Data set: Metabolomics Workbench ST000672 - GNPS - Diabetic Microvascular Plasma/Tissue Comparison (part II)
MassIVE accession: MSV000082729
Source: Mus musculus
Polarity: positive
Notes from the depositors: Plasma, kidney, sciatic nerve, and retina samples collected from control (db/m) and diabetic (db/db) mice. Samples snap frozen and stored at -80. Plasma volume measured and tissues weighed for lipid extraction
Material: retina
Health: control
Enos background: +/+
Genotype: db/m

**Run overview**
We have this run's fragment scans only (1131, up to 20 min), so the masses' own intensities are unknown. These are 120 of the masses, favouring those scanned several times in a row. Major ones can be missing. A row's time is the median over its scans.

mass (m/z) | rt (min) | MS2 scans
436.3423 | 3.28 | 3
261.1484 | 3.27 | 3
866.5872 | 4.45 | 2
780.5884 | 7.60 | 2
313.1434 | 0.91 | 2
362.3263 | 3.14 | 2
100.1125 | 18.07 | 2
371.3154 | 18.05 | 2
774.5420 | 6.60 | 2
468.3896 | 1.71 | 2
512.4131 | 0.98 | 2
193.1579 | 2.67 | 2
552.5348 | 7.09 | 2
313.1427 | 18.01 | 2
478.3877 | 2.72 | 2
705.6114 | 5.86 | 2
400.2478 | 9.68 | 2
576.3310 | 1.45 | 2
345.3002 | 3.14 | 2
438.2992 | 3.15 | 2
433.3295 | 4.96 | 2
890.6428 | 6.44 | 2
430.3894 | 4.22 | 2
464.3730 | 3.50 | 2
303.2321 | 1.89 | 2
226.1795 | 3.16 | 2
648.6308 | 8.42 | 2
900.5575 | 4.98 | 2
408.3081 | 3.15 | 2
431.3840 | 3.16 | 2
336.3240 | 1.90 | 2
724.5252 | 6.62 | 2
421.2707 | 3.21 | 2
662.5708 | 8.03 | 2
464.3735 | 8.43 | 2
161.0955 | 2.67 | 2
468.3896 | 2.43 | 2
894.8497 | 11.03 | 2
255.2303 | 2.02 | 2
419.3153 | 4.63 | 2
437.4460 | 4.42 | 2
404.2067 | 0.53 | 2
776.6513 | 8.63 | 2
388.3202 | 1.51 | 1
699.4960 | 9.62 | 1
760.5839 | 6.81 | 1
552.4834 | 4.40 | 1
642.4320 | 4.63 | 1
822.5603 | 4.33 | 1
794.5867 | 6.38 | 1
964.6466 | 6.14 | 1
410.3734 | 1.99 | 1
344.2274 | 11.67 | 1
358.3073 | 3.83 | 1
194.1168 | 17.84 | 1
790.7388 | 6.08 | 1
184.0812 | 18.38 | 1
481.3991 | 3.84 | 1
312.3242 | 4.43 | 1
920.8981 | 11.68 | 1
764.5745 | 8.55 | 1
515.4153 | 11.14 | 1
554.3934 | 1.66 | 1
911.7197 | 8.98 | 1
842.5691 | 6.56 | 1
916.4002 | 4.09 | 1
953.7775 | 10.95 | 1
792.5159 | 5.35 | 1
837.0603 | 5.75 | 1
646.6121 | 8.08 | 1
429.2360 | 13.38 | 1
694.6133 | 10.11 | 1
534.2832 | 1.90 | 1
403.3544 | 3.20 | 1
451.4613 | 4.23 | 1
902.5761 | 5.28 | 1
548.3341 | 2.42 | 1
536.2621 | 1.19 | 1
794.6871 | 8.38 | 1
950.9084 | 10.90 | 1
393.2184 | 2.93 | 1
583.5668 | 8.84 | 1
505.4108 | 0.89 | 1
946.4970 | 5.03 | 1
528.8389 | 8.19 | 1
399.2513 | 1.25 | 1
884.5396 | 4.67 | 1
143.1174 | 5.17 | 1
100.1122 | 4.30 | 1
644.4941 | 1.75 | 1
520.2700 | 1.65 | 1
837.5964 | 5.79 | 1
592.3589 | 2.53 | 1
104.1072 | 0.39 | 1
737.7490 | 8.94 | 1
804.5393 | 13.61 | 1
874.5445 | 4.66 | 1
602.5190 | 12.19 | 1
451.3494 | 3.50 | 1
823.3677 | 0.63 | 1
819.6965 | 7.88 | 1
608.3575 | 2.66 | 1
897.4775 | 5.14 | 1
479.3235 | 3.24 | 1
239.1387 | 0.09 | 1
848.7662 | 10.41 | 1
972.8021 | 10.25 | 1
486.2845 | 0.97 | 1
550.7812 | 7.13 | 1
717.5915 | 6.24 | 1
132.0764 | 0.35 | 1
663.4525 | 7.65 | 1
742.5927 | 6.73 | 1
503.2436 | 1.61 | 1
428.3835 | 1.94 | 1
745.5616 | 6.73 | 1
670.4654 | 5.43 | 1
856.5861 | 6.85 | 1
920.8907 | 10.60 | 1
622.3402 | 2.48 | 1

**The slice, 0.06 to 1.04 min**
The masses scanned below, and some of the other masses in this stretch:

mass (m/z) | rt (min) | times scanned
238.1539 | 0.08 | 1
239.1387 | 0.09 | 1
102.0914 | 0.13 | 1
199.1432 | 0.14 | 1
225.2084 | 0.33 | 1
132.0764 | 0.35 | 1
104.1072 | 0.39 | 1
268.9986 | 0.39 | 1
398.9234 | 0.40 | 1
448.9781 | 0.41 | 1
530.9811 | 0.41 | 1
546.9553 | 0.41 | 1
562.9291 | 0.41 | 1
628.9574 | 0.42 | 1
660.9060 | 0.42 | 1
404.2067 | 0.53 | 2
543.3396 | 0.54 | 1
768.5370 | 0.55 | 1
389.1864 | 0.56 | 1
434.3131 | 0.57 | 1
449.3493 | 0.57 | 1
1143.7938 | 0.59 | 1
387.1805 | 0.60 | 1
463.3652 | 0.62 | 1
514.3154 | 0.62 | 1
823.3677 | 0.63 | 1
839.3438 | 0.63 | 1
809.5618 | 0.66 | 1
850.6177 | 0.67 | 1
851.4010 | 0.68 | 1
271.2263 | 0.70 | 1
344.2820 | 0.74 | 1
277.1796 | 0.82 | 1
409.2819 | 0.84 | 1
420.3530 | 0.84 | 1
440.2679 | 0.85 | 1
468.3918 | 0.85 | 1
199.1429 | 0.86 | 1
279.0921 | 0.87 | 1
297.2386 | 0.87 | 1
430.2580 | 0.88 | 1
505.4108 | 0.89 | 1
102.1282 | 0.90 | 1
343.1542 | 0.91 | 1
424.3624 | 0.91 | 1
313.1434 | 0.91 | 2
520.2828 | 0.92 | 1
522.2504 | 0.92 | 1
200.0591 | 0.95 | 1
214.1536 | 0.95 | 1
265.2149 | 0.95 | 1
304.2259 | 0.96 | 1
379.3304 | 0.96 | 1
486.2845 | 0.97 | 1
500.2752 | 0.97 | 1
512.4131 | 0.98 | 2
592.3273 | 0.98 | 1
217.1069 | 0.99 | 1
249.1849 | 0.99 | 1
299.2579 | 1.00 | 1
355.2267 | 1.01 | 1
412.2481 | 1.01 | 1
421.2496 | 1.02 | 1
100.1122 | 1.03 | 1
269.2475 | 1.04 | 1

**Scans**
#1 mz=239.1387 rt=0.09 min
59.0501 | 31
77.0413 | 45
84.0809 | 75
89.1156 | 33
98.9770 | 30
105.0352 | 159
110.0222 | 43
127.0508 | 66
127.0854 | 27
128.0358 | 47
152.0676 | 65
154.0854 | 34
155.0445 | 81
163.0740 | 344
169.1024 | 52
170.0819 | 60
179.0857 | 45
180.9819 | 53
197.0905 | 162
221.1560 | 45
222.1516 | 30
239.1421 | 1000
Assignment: Small ions: 170.0819 C8H12NO3+, 155.0445 C6H7N2O3+, 84.0809 C5H10N+. Commonly read as 84.0809 (lysine or pipecolate immonium), though other structures fit. No formula scored well. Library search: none.

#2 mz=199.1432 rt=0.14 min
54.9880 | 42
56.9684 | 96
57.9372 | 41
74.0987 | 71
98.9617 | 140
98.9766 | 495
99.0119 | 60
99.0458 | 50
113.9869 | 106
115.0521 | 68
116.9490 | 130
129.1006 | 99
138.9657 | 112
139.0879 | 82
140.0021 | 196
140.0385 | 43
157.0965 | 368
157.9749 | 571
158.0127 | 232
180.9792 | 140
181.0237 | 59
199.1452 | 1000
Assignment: Precursor loses C3H6 to 157.0965. No formula scored well. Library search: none.

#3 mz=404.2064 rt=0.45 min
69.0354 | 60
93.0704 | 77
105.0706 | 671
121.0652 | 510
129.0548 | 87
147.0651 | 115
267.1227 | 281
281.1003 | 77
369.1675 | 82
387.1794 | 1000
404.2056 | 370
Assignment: Likely formula C22H26O6 ([M+NH4]+, ion C22H30NO6+).
Candidates for C22H26O6 [M+NH4]+, with the chance of each:
- 0.47 Cc1ccc(C2OC3COC(c4ccc(C)cc4)OC3C(C(O)CO)O2)cc1
- 0.06 Cc1cccc(C2OC3COC(c4cccc(C)c4)OC3C(C(O)CO)O2)c1
- 0.05 Cc1ccccc1C1OC2COC(c3ccccc3C)OC2C(C(O)CO)O1
- 0.04 Cc1ccc(C2OCC(C3OC(c4ccc(C)cc4)OC3C(O)CO)O2)cc1
- 0.38 something else
Annotated peaks:
- 93.0704 = C7H9+
- 105.0706 = C8H9+
- 121.0652 = C8H9O+
- 129.0548 = C6H9O3+
- 147.0651 = C6H11O4+
- 267.1227 = C14H19O5+
- 281.1003 = C14H17O6+
- 369.1675 = C22H25O5+ (loss of H2O + NH3)
- 387.1794 = C22H27O6+ (loss of NH3)
- 404.2056 = C22H30NO6+ (precursor)

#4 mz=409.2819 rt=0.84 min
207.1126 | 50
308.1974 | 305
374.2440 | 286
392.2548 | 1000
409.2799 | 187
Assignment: Tentative composition C21H37N4O4+.
Candidates for C21H33N3O4 [M+NH4]+, with the chance of each:
- 0.17 CC(C)(C)C(=O)Nc1cc(NC(=O)C(C)(C)C)c(O)c(NC(=O)C(C)(C)C)c1 (in silico)
- 0.83 something else
Annotated peaks:
- 207.1126 = C11H15N2O2+
- 308.1974 = C16H26N3O3+
- 374.2440 = C21H32N3O3+ (loss of H2O + NH3)
- 392.2548 = C21H34N3O4+ (loss of NH3)
- 409.2799 = C21H37N4O4+ (precursor)

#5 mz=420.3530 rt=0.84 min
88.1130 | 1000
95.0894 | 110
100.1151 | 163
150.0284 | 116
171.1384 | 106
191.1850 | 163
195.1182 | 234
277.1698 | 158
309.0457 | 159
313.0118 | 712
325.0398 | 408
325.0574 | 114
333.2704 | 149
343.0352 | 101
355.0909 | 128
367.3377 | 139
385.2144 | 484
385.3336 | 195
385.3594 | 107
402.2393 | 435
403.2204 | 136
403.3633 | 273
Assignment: Small ions: 171.1384 C10H19O2+, 88.1130 C5H14N+. No formula scored well. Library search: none.

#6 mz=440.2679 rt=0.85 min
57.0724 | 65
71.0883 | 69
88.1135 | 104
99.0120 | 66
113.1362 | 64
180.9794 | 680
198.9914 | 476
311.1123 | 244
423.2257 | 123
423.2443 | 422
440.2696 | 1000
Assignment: Tentative composition C20H42NO7S+. This scan alone may not settle the call.
Candidates for C20H38O7S [M+NH4]+, with the chance of each:
- 0.24 Docusate, CCCCC(CC)COC(=O)CC(C(=O)OCC(CC)CCCC)S(=O)(=O)O
- 0.05 1,4-dioctoxy-1,4-dioxobutane-2-sulfonic acid, CCCCCCCCOC(=O)CC(C(=O)OCCCCCCCC)S(=O)(=O)O
- 0.04 1,4-bis(2-methylheptoxy)-1,4-dioxobutane-2-sulfonic acid, CCCCCC(C)COC(=O)CC(C(=O)OCC(C)CCCCC)S(=O)(=O)O
- 0.03 CCCCCC(CC)OC(=O)CC(C(=O)OCC(CC)CCCC)S(=O)(=O)O
- 0.64 something else
Annotated peaks:
- 180.9794 = C4H5O6S+
- 198.9914 = C4H7O7S+
- 440.2696 = C20H42NO7S+ (precursor)

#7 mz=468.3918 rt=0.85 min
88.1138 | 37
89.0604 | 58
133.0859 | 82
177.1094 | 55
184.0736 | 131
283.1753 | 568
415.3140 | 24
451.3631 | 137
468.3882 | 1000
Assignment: [M+NH4]+ of C24H50O7; a weak lead is Hexaethylene glycol monododecyl ether, CCCCCCCCCCCCOCCOCCOCCOCCOCCOCCO or something close to it.
Candidates for C24H50O7 [M+NH4]+, with the chance of each:
- 0.26 Hexaethylene glycol monododecyl ether, CCCCCCCCCCCCOCCOCCOCCOCCOCCOCCO
- 0.04 CCCCCCCCCCC(C)OCCOCCOCCOCCOCCOCCO (in silico)
- 0.03 CCCCCCCC(CCCC)OCCOCCOCCOCCOCCOCCO
- 0.67 something else
Annotated peaks:
- 283.1753 = C12H27O7+
- 451.3631 = C24H51O7+ (loss of NH3)
- 468.3882 = C24H54NO7+ (precursor)

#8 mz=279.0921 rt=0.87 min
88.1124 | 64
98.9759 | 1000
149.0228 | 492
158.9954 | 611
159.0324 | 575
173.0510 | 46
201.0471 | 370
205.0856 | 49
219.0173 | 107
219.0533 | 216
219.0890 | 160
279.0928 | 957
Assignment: The ion is C18H16OP+. Much of the strong signal is not assigned to this ion.

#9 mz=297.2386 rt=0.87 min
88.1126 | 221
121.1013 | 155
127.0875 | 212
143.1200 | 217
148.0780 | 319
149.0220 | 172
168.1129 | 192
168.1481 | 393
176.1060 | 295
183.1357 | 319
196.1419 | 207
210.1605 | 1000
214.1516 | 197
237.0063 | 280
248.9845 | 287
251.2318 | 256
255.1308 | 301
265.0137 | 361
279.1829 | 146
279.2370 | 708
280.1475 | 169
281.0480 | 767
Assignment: Small ions: 168.1129 C8H14N3O+, 88.1126 C5H14N+. No formula scored well. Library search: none.

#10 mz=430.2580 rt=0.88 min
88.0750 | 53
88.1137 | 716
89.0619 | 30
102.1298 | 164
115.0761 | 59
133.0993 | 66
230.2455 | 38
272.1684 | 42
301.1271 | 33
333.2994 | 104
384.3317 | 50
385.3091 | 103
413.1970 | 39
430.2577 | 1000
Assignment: Small ions: 115.0761 C6H11O2+, 88.0750 C4H10NO+. No formula scored well. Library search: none.

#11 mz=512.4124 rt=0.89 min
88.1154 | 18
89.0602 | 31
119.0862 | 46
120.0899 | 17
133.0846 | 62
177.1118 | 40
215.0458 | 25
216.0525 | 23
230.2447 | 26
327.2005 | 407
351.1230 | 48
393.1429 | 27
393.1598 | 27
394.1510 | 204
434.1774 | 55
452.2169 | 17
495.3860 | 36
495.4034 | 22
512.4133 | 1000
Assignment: Small ions: 119.0862 C9H11+, 89.0602 C4H9O2+. No formula scored well. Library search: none.

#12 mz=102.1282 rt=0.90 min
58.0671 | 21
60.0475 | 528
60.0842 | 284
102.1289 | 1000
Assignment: Tentative composition C6H16N+.

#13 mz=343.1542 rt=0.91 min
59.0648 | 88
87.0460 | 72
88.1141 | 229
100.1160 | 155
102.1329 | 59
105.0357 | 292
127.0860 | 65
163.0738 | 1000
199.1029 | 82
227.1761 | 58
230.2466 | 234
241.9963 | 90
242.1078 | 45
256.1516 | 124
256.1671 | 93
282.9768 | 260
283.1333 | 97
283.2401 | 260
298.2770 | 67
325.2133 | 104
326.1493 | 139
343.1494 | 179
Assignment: Tentative composition C20H23O5+.

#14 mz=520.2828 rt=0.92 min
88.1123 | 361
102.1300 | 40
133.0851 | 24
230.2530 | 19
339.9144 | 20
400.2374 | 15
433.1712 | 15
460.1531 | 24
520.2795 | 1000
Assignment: Small ions: 88.1123 C5H14N+. Ranked ion formulas (unconfirmed): C35H38NO3+ 0.11. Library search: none.

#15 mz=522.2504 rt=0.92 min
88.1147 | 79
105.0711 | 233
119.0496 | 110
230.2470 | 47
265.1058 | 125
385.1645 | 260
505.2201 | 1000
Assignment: Ranked ion formulas (unconfirmed): C28H36ClF3N3O+ 0.15; C27H36F3N3O2P+ 0.14. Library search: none.

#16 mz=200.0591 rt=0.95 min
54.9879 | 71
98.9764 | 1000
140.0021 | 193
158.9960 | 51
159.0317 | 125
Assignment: Reads as calcium adduct ion (CaC7H14NO3+).

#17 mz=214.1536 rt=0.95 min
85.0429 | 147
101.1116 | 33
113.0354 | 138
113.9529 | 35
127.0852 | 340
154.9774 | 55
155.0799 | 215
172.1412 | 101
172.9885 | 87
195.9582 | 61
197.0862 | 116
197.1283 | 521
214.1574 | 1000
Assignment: Precursor loses NH3 to 197.1283, C3H9N to 155.0799. No formula scored well. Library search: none.

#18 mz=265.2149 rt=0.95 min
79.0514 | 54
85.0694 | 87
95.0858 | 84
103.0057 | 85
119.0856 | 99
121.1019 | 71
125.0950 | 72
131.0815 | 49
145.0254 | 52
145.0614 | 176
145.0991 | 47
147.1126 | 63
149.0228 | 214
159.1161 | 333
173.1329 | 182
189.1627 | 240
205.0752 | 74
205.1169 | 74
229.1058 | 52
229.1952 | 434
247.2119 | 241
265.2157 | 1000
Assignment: Tentative composition C17H29O2+. This scan alone may not settle the call.

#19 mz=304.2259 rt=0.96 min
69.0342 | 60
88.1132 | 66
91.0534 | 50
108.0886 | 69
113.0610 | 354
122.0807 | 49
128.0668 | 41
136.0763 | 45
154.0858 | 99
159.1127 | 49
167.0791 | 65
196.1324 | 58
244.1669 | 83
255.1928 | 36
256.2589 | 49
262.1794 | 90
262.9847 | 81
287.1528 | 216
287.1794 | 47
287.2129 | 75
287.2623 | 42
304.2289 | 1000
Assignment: Tentative composition C19H30NO2+.

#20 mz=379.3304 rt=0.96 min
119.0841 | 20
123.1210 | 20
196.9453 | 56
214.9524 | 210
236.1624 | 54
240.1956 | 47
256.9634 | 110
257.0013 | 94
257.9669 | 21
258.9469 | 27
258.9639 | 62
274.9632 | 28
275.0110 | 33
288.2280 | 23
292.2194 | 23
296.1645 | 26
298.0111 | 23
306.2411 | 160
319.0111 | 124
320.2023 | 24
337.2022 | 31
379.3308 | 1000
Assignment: No formula scored well. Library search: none.

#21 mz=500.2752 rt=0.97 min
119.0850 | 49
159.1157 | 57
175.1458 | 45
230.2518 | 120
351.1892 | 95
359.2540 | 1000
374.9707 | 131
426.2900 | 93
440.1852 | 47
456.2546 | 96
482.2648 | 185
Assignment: The ion is C25H43NO7P+. This scan alone may not settle the call.

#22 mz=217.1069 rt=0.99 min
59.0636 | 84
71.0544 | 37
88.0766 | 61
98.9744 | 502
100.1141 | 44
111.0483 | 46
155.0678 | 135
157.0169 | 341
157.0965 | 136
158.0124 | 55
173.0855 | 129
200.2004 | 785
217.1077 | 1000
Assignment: Tentative composition C10H17O5+. This spectrum alone may not be enough to confirm it. Much of the strong signal is not assigned to this ion.

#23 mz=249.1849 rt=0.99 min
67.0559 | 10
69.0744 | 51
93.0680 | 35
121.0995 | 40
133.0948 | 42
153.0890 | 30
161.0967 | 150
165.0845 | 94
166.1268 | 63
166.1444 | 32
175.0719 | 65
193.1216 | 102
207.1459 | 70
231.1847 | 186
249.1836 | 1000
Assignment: Tentative composition C16H25O2+. This spectrum alone may not be enough to confirm it.

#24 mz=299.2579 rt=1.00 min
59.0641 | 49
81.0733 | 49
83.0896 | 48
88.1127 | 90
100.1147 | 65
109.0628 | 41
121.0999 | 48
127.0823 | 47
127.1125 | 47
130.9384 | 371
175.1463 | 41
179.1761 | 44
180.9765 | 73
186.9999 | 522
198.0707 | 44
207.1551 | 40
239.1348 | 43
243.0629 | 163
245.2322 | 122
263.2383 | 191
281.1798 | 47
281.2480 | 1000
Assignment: Likely formula C18H34O3 ([M+H]+, ion C18H35O3+). This scan alone may not settle the call.
Candidates, with the chance of each:
- 0.31 FA 18:1+1O, CCCCCCCCC1OC1CCCCCCCC(=O)O as [M+H]+
- 0.05 10-Oxooctadecanoic acid, CCCCCCCCC(=O)CCCCCCCCC(=O)O as [M+H]+
- 0.03 9-Oxooctadecanoic acid, CCCCCCCCCC(=O)CCCCCCCC(=O)O as [M+H]+
- 0.03 9,10-Dihydroxystearic acid, CCCCCCCCC(O)C(O)CCCCCCCC(=O)O as [M+H-H2O]+
- 0.58 something else
Annotated peaks:
- 127.1125 = C8H15O+
- 263.2383 = C18H31O+ (loss of 2 H2O)
- 281.2480 = C18H33O2+ (loss of H2O)

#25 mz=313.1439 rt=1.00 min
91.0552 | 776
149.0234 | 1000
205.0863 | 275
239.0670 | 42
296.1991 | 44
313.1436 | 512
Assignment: [M+H]+ of C19H20O4; a weak lead is Benzyl butyl phthalate, CCCCOC(=O)c1ccccc1C(=O)OCc1ccccc1 or something close to it. This scan alone may not settle the call.
Annotated peaks:
- 91.0552 = C7H7+
- 149.0234 = C8H5O3+
- 205.0863 = C12H13O3+
- 313.1436 = C19H21O4+ (precursor)

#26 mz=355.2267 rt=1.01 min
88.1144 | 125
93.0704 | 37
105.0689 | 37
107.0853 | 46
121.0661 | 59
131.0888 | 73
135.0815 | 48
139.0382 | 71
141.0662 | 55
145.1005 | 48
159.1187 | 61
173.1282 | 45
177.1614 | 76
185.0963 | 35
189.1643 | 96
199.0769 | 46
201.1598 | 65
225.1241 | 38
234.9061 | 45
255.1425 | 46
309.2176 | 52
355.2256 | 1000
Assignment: Tentative composition C23H31O3+.

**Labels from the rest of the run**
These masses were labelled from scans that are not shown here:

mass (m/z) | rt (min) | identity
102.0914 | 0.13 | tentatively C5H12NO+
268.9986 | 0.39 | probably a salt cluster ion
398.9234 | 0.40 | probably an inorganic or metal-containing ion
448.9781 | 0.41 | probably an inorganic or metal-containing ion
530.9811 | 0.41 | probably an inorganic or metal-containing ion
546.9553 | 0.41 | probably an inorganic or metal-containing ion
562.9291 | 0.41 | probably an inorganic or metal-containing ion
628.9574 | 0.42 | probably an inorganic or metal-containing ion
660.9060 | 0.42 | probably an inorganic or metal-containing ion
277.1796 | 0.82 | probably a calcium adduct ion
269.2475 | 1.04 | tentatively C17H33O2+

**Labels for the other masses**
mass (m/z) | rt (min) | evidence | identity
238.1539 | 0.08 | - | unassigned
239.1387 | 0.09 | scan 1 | unassigned
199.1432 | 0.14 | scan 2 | unassigned
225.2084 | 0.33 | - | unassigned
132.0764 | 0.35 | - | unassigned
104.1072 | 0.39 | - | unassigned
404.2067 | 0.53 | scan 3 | probably C22H26O6 [M+NH4]+
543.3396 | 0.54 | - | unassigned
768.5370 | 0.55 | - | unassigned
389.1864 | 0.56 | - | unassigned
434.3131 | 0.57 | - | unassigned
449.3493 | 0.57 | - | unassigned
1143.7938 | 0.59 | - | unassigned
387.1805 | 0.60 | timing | probably [M+H]+ of the molecule that gives 404.2067 (C22H26O6)
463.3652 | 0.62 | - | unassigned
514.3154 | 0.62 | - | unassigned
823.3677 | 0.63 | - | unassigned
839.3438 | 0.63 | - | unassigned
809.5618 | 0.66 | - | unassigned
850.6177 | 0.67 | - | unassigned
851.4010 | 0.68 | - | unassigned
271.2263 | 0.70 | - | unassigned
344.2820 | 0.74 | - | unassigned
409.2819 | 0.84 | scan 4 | tentatively C21H37N4O4+
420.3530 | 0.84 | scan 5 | unassigned
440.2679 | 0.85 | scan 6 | tentatively C20H42NO7S+
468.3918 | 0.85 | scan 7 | tentatively Hexaethylene glycol monododecyl ether or an isomer, C24H50O7 [M+NH4]+, usually a lab contaminant
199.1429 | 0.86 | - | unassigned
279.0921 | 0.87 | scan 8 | probably C18H16OP+ (the spectrum may be mixed)
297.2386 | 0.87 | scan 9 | unassigned
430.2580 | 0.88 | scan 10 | unassigned
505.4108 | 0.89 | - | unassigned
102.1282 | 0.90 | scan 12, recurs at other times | tentatively C6H16N+ (perhaps background, or a peak's tail)
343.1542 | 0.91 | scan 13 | tentatively C20H23O5+
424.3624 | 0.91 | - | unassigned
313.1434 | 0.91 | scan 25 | tentatively Benzyl butyl phthalate or an isomer, C19H20O4 [M+H]+, usually a lab contaminant
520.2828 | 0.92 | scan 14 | unassigned
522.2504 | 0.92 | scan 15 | unassigned
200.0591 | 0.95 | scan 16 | probably a calcium adduct ion
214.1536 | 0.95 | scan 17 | unassigned
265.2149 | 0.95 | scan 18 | tentatively C17H29O2+
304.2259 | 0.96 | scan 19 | tentatively C19H30NO2+
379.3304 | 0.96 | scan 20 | unassigned
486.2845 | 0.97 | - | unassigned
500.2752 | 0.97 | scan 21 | probably C25H43NO7P+
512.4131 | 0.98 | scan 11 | unassigned
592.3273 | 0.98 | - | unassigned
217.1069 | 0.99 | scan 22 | tentatively C10H17O5+ (the spectrum may be mixed)
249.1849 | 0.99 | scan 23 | tentatively C16H25O2+
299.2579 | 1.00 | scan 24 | probably C18H34O3 [M+H]+
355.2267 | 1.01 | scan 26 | tentatively C23H31O3+
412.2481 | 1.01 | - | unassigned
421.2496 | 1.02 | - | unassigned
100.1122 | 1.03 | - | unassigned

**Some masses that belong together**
- At 0.53 min, 2 masses probably come from one molecule, C22H26O6: 404.2067 [M+NH4]+ and 387.1805 [M+H]+.